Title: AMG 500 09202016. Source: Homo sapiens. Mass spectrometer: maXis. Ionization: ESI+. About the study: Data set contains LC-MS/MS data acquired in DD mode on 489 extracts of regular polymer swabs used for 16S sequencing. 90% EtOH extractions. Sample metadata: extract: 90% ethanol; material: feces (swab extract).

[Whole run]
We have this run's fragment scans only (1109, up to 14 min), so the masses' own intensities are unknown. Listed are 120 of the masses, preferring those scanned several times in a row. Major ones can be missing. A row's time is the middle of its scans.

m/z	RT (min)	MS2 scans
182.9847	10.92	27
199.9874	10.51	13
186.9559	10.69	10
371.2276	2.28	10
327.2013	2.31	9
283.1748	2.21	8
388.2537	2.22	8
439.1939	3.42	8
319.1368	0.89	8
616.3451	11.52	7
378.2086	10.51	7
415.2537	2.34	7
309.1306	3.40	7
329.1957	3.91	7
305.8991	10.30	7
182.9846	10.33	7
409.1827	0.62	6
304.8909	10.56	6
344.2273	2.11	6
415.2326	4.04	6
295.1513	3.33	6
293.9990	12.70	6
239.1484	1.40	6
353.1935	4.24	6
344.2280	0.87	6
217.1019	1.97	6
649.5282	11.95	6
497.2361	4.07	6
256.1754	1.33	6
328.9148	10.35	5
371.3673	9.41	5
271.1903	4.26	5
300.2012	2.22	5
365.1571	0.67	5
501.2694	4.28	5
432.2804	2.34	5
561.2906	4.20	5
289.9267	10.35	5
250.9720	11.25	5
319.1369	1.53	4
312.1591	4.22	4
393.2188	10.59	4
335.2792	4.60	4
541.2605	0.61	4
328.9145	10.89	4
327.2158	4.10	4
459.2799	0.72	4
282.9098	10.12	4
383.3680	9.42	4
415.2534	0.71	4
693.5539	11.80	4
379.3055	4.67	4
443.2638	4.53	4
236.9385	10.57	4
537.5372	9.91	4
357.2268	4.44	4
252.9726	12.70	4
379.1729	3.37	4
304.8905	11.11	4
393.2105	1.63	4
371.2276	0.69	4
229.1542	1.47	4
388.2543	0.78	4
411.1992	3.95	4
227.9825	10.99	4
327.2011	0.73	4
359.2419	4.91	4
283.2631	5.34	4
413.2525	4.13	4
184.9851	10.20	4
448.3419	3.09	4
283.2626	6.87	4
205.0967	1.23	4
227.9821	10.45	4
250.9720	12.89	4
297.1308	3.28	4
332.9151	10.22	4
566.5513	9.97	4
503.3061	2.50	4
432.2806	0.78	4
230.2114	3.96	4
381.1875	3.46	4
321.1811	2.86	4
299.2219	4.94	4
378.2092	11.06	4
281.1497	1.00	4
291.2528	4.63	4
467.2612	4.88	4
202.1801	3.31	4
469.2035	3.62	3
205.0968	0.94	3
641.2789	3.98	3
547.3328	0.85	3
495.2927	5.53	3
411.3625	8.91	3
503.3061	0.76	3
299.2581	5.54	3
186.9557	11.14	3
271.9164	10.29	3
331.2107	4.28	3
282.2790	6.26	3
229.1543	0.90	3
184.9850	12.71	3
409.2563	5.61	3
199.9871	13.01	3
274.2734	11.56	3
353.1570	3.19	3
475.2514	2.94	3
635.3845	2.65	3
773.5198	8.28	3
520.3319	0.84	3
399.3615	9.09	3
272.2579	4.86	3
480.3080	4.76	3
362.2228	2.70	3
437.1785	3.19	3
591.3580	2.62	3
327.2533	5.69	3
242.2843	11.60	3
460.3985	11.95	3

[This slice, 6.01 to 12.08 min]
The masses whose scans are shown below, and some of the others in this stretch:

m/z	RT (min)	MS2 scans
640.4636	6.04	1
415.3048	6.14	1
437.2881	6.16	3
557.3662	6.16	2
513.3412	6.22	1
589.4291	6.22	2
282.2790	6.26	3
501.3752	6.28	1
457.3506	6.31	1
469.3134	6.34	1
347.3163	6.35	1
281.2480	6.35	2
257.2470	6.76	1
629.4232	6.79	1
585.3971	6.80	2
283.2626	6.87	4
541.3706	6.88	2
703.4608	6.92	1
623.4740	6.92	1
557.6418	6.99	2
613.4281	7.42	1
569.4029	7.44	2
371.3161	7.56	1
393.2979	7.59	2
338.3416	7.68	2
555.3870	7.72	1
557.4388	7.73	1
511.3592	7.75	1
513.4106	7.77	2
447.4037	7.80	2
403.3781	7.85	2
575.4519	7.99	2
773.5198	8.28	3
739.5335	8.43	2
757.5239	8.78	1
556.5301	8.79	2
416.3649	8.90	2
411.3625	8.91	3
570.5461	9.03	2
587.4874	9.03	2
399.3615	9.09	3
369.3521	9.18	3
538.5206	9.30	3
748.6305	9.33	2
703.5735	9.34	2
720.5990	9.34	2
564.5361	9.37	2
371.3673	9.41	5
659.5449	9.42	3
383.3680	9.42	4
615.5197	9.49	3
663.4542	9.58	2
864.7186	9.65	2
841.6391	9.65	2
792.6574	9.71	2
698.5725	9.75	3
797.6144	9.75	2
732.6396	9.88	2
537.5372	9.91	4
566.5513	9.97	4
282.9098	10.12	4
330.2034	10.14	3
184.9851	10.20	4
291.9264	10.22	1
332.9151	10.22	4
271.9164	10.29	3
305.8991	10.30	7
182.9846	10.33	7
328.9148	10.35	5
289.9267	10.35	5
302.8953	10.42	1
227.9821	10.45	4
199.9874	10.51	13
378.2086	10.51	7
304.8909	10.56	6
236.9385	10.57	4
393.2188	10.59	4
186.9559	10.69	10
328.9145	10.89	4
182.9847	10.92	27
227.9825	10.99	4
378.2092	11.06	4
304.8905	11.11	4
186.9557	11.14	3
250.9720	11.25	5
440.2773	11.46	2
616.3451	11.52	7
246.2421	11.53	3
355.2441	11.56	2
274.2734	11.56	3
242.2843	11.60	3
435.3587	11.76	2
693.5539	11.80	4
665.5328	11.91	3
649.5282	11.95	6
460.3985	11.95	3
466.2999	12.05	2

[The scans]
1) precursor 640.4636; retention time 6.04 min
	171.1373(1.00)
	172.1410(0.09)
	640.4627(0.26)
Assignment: Likely formula C32H62O11 ([M+NH4]+, ion C32H66NO11+). Estimated probability 0.96. Likely class: Fatty Acyls.
Ranked candidates for C32H62O11 [M+NH4]+: CCCCCCCC(=O)OCCOCCOCCOCCOCCOCCOCCOCCOC(=O)CCCCCCC: 0.49; CCCCCCCC(=O)OCCOCCOCCOCCOCCOCCOCCOCCOC(=O)C(CC)CCCC: 0.05; something else: 0.46
Fragment ions: 640.4627 precursor; 171.1373 C10H19O2+

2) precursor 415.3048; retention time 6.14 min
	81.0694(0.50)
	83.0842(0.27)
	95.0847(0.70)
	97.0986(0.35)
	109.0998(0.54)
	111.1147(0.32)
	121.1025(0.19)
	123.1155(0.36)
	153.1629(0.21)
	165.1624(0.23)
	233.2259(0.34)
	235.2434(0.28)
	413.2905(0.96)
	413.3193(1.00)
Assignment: Tentative composition C23H43O6+. This ion alone may not settle the call.

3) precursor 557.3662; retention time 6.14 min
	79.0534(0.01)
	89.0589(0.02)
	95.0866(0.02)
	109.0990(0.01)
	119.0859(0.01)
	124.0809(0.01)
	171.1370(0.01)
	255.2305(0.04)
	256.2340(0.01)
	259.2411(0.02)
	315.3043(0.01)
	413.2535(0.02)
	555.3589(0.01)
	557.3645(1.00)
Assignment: Tentative composition C28H54NaO9+. This scan alone may not settle the call. Estimated probability 0.55.
Ranked candidates for C28H54O9 [M+Na]+: CCCCCCCCCCCCCCCC(=O)OCCOCCOCCOCCOCCOCC(=O)O: 0.32; something else: 0.68
Fragment ions: 259.2411 C19H31+; 255.2305 C16H31O2+; 171.1370 C10H19O2+; 119.0859 C9H11+; 89.0589 C4H9O2+; 79.0534 C6H7+

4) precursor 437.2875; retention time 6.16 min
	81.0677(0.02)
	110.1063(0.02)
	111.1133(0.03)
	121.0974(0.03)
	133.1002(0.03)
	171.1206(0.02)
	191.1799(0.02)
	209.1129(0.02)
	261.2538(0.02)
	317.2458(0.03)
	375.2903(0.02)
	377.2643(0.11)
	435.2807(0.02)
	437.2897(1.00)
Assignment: Mass differences fit C2H4O2 to 377.2643, C6H8O6 to 261.2538. By mass alone: 133.1002 C10H13+.

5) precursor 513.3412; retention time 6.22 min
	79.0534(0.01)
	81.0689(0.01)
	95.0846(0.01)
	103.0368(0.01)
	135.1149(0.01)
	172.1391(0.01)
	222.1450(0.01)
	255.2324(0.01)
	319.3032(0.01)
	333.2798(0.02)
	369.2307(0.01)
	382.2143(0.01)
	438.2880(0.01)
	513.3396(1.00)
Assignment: Tentative composition C28H49O8+. This spectrum alone may not be enough to confirm it.

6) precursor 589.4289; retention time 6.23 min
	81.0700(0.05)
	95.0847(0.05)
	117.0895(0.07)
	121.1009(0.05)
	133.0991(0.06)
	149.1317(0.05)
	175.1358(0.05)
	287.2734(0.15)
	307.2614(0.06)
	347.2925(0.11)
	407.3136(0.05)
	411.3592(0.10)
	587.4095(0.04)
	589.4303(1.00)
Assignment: By mass alone: 149.1317 C11H17+, 121.1009 C9H13+, 95.0847 C7H11+.

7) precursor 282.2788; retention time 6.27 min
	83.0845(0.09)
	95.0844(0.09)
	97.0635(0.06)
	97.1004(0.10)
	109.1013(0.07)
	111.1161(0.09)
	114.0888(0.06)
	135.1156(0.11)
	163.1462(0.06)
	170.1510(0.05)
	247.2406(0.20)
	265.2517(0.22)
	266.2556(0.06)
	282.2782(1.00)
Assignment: A weak lead: FA 18:1 amide, C18H35NO, [M+H]+. Estimated probability 0.52.
Fragment ions: 282.2782 precursor; 265.2517 C18H33O+; 247.2406 C18H31+; 135.1156 C10H15+; 111.1161 C8H15+; 109.1013 C8H13+; 97.1004 C7H13+; 97.0635 C6H9O+; 95.0844 C7H11+; 83.0845 C6H11+

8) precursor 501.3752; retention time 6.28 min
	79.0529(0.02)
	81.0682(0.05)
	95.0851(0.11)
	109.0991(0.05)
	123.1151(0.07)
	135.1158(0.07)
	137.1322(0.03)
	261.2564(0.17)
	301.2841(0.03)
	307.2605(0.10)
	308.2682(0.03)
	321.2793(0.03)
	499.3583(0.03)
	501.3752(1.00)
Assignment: [M+Na]+ of C26H54O7; a weak lead is 3,6,9,12,15,18-Hexaoxadotriacontan-1-ol, CCCCCCCCCCCCCCOCCOCCOCCOCCOCCOCCO or something close to it. Estimated probability 0.59. Likely class: Organooxygen compounds. This ion alone may not settle the call.
Fragment ions: 501.3752 precursor; 261.2564 C19H33+; 137.1322 C10H17+; 135.1158 C10H15+; 95.0851 C7H11+; 79.0529 C6H7+

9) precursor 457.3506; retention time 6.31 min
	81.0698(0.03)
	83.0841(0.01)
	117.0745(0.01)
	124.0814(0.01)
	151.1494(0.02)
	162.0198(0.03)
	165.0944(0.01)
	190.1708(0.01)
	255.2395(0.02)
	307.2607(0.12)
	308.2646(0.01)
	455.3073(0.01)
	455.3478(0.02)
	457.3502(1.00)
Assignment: Tentative composition C24H50NaO6+. This ion alone may not settle the call.

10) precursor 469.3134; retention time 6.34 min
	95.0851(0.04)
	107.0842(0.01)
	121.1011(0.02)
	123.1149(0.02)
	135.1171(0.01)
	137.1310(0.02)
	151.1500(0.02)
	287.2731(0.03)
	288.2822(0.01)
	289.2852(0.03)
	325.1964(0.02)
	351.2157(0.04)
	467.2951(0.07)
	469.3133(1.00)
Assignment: By mass alone: 95.0851 C7H11+.

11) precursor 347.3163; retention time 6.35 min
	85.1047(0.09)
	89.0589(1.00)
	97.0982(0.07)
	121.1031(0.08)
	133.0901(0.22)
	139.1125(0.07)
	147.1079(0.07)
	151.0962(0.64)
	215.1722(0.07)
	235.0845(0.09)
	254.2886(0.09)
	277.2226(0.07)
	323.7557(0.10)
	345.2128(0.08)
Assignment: Tentative composition C20H43O4+. This scan alone may not settle the call. Estimated probability 0.52.
Ranked candidates for C20H42O4 [M+H]+: 2-[2-(2-tetradecoxyethoxy)ethoxy]ethanol, CCCCCCCCCCCCCCOCCOCCOCCO: 0.32; something else: 0.68
Fragment ions: 151.0962 C6H15O4+

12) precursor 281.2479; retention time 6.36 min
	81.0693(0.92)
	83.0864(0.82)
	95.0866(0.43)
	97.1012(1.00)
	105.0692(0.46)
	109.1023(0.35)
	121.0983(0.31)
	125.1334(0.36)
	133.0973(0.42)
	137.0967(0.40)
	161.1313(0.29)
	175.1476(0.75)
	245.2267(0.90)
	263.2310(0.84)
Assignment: Ion formula C18H33O2+; adduct and structure open. This scan alone may not settle the call.

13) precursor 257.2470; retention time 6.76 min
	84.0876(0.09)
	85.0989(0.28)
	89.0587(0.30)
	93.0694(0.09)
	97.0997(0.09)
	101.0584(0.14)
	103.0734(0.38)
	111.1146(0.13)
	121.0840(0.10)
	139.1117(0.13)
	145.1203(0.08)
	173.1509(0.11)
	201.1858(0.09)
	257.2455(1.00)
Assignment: Ion formula C16H33O2+; adduct and structure open.

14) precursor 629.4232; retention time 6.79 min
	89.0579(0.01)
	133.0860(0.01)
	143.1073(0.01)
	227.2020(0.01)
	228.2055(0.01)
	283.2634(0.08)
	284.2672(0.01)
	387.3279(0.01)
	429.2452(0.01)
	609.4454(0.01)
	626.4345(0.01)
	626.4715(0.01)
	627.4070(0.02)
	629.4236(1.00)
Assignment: Ion formula C32H62NaO10+; adduct and structure open. This scan alone may not settle the call.

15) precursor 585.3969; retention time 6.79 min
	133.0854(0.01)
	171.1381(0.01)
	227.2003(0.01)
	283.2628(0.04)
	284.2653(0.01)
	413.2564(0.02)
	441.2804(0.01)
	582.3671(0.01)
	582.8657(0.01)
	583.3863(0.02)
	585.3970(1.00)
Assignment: Ion formula C30H58NaO9+; adduct and structure open. This scan alone may not settle the call.

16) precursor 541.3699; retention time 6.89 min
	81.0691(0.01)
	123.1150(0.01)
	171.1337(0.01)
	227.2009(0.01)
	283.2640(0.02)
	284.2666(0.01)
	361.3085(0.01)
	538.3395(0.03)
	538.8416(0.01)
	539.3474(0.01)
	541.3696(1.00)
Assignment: Ion formula C28H54NaO8+; adduct and structure open. This scan alone may not settle the call.

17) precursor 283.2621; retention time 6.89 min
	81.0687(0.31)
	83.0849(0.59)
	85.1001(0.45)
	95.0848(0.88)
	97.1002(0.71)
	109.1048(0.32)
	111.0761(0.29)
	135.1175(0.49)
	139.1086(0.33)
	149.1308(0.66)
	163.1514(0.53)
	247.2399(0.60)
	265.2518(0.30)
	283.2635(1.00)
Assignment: Mass differences fit 2 H2O to 247.2399. By mass alone: 97.1002 C7H13+, 95.0848 C7H11+, 83.0849 C6H11+.

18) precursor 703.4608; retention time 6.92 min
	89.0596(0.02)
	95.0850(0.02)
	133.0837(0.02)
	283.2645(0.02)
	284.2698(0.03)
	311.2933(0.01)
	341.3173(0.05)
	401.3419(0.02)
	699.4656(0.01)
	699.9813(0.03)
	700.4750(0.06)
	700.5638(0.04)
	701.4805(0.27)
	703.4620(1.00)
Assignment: By mass alone: 95.0850 C7H11+, 89.0596 C4H9O2+.

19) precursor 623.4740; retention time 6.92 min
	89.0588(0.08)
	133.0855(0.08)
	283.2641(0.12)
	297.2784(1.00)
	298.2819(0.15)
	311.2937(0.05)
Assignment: Tentative composition C33H67O10+. This ion alone may not settle the call.

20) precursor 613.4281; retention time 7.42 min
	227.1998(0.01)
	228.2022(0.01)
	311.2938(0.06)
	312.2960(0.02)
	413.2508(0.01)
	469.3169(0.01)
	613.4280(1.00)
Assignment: Likely formula C32H62O9 ([M+Na]+, ion C32H62NaO9+). Estimated probability 0.97.
Ranked candidates for C32H62O9 [M+Na]+: CCCCCCCCCCCC(=O)OCCOCCOCCOCCOCCOCCOC(=O)CCCCCCC: 0.45; CCCCCCCCCCCC(=O)OCCOCCOCCOCCOCCOCCOC(=O)C(CC)CCCC: 0.25; something else: 0.30
Fragment ions: 613.4280 precursor; 311.2938 C20H39O2+; 227.1998 C14H27O2+

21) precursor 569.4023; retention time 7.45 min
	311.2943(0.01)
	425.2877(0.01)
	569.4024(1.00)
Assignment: Ion formula C30H58NaO8+; adduct and structure open. This ion alone may not settle the call.

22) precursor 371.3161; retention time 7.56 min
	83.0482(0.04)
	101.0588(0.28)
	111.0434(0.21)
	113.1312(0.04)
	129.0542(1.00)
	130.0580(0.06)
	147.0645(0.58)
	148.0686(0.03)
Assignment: C22H42O4, seen as [M+H]+. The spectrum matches Di(2-ethylhexyl) adipate, C(CC)CC(CC)COC(=O)CCCCC(=O)OCC(CC)CCCC (MSI level 2).
Fragment ions: 147.0645 C6H11O4+; 129.0542 C6H9O3+; 111.0434 C6H7O2+; 101.0588 C5H9O2+

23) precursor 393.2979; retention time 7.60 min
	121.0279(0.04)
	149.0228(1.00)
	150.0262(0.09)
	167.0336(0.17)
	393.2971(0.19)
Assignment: Appears at about the same time as scan 22, and the two masses fit one molecule, C22H42O4, as [M+H]+ there and [M+Na]+ here. The ion is then C22H42NaO4+.

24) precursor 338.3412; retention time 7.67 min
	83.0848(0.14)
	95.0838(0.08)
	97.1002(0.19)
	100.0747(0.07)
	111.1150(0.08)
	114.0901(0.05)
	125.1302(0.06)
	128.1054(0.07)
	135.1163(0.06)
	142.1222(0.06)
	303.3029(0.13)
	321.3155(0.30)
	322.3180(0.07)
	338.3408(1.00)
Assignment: Ion formula C22H44NO+; adduct and structure open. Estimated probability 1.00. Likely class: Fatty Acyls.
Fragment ions: 338.3408 precursor; 303.3029 C22H39+; 142.1222 C8H16NO+; 135.1163 C10H15+; 128.1054 C7H14NO+; 114.0901 C6H12NO+; 100.0747 C5H10NO+; 97.1002 C7H13+; 83.0848 C6H11+

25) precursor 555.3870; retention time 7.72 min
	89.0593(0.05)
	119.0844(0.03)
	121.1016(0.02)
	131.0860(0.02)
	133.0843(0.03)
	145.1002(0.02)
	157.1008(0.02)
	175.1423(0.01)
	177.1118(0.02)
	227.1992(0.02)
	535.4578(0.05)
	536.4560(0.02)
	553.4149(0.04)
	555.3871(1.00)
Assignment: By mass alone: 157.1008 C12H13+, 145.1002 C11H13+, 89.0593 C4H9O2+. Often a marker: 89.0593 (polyethylene glycol unit); isomers are possible.

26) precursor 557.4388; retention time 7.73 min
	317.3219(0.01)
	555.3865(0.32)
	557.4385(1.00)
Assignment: Tentative composition C30H62NaO7+. This ion alone may not settle the call.

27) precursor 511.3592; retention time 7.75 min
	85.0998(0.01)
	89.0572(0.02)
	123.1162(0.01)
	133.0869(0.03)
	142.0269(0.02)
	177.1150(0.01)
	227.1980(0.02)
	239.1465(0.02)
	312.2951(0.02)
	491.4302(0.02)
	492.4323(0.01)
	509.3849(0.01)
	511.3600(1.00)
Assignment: Tentative composition C27H52NaO7+. This ion alone may not settle the call.

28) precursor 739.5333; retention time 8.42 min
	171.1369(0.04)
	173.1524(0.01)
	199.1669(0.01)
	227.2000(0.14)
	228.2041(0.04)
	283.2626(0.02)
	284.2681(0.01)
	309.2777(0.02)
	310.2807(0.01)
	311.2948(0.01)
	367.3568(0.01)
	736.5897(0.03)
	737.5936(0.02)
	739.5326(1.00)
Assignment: By mass alone: 173.1524 C10H21O2+, 171.1369 C10H19O2+.

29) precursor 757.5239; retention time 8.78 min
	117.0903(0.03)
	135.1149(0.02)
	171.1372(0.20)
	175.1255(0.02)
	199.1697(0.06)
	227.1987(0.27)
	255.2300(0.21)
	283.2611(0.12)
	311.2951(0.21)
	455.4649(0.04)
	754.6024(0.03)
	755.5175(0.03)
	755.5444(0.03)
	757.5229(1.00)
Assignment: By mass alone: 171.1372 C10H19O2+, 117.0903 C6H13O2+.

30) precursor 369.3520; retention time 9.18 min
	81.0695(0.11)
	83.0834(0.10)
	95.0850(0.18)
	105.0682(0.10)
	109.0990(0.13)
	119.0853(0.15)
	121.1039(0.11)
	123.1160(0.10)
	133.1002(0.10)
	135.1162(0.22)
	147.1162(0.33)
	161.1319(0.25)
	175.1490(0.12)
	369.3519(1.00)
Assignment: Ion formula C27H45+; adduct and structure open. Estimated probability 1.00.
Fragment ions: 369.3519 precursor; 161.1319 C12H17+; 147.1162 C11H15+; 135.1162 C10H15+; 133.1002 C10H13+; 123.1160 C9H15+; 119.0853 C9H11+; 95.0850 C7H11+; 81.0695 C6H9+

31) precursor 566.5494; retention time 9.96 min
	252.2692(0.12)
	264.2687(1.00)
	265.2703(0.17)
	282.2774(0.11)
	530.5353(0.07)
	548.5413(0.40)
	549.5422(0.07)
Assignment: The fragments point to ceramide: Cer 18:1;O2/18:0, C36H71NO3, [M+H]+.
Fragment ions: 282.2774 C18H36NO+

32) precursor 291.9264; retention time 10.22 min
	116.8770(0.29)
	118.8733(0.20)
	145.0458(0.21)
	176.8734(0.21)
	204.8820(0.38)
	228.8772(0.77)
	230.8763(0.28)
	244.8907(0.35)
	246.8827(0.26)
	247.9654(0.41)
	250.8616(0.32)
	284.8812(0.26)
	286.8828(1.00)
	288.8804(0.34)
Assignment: Likely inorganic or metal-containing ion. Estimated probability 0.65.

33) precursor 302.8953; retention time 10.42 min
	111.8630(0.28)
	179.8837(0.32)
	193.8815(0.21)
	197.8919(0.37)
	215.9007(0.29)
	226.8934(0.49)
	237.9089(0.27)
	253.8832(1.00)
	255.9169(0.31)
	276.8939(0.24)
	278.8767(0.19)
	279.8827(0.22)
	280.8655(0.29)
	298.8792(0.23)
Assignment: Likely inorganic or metal-containing ion. Estimated probability 0.65.

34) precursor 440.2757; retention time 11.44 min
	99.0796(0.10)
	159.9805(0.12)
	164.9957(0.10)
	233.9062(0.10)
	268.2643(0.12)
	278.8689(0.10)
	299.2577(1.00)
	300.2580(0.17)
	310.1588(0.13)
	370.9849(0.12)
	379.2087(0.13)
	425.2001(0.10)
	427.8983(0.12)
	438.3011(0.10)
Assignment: [M+H]+ of LPE 15:0, C20H42NO7P (rule-based lipid annotation).
Fragment ions: 99.0796 C6H11O+

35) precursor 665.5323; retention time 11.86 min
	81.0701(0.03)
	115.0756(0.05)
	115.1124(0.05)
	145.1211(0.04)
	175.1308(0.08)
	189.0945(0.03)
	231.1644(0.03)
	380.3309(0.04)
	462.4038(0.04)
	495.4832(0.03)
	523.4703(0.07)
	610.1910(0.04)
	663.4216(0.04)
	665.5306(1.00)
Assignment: By mass alone: 145.1211 C8H17O2+.

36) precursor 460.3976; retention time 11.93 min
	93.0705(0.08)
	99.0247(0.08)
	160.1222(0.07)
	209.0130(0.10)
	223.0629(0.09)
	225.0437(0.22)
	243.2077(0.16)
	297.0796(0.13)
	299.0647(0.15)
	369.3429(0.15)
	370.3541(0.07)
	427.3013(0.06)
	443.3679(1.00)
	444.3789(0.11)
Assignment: Tentative composition C30H54NS+. This scan alone may not settle the call. Estimated probability 0.70.
Fragment ions: 443.3679 C30H51S+

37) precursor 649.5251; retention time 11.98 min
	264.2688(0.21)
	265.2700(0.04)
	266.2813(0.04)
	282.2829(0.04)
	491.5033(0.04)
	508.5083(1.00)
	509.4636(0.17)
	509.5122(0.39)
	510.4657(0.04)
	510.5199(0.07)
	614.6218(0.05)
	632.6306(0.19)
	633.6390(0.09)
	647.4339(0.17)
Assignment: Tentative composition C35H74N2O6P+. This scan alone may not settle the call.

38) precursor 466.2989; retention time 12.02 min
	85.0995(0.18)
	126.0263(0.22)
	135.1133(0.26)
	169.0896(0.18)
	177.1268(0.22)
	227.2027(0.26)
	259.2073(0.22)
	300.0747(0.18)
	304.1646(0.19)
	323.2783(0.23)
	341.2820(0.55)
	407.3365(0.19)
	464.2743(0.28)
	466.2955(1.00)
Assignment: No annotation.

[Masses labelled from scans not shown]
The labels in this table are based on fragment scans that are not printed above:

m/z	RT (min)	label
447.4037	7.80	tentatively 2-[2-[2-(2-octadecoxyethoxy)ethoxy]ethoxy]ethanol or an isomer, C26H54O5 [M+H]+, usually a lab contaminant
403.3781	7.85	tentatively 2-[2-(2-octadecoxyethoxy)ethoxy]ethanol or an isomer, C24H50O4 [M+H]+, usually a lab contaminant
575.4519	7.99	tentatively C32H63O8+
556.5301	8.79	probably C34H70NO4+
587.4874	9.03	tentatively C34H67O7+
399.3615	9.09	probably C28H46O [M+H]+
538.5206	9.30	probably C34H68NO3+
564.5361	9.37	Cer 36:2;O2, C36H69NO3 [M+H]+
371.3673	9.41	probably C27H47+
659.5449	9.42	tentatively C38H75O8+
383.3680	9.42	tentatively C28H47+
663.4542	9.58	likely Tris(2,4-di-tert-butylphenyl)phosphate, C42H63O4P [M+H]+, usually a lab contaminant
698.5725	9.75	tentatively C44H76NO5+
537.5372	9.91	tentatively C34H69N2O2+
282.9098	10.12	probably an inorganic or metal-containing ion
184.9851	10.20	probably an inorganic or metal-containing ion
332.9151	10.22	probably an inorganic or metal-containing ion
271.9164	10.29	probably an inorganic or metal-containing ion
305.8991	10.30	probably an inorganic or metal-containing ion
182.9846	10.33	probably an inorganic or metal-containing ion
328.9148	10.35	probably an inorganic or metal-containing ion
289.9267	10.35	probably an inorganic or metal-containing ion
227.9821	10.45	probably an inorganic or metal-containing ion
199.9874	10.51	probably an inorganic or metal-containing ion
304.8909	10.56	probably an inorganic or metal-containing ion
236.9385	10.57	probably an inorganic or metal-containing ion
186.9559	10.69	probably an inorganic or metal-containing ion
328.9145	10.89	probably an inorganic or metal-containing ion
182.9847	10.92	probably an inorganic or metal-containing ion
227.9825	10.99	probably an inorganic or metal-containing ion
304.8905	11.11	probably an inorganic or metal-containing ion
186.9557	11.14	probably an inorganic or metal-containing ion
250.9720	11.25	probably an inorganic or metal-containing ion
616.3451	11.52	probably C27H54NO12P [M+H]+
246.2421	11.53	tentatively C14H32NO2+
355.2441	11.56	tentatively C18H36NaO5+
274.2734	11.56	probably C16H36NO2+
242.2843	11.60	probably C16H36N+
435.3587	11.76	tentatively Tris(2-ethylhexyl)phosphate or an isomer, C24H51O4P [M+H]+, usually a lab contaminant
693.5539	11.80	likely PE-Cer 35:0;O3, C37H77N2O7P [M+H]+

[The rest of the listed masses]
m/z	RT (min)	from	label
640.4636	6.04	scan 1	probably C32H62O11 [M+NH4]+
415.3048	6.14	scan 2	tentatively C23H43O6+
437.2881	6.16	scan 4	unknown
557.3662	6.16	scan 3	tentatively C28H54NaO9+
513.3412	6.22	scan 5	tentatively C28H49O8+
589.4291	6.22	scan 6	unknown
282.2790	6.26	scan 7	tentatively FA 18:1 amide, C18H35NO [M+H]+, usually a lab contaminant
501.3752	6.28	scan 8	tentatively 3,6,9,12,15,18-Hexaoxadotriacontan-1-ol or an isomer, C26H54O7 [M+Na]+, usually a lab contaminant
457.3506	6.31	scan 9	tentatively C24H50NaO6+
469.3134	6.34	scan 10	unknown
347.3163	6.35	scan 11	tentatively C20H43O4+
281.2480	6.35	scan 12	probably C18H33O2+
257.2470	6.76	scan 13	probably C16H33O2+
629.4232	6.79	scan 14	probably C32H62NaO10+
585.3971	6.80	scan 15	probably C30H58NaO9+
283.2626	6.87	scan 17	unknown
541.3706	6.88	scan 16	probably C28H54NaO8+
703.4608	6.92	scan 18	unknown
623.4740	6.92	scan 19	tentatively C33H67O10+
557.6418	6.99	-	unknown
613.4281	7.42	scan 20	probably C32H62O9 [M+Na]+
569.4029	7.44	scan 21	probably C30H58NaO8+
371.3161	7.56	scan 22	putatively Di(2-ethylhexyl) adipate, C22H42O4 [M+H]+, usually a lab contaminant
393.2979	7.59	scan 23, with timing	probably [M+Na]+ of the molecule that gives 371.3161 (putatively Di(2-ethylhexyl) adipate), usually a lab contaminant
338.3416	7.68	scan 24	C22H44NO+
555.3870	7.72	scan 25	unknown
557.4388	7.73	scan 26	tentatively C30H62NaO7+
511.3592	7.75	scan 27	tentatively C27H52NaO7+
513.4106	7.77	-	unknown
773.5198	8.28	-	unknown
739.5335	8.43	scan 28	unknown
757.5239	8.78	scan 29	unknown
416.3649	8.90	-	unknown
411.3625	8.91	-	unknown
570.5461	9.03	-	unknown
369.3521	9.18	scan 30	C27H45+
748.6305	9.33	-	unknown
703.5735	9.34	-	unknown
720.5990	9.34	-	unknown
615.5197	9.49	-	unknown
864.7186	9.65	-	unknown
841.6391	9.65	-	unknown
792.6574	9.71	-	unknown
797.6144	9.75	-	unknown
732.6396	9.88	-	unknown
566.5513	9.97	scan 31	Cer 18:1;O2/18:0, C36H71NO3 [M+H]+
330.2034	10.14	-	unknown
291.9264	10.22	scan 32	probably an inorganic or metal-containing ion
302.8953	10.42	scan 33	probably an inorganic or metal-containing ion
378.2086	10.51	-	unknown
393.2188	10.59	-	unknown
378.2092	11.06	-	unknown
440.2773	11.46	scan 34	LPE 15:0, C20H42NO7P [M+H]+
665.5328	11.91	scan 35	unknown
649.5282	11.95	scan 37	tentatively C35H74N2O6P+
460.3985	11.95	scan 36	tentatively C30H54NS+
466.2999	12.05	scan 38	unknown

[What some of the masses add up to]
- At 7.56 min, 2 masses probably come from one molecule, putatively Di(2-ethylhexyl) adipate (C22H42O4), usually a lab contaminant: 371.3161 [M+H]+ and 393.2979 [M+Na]+.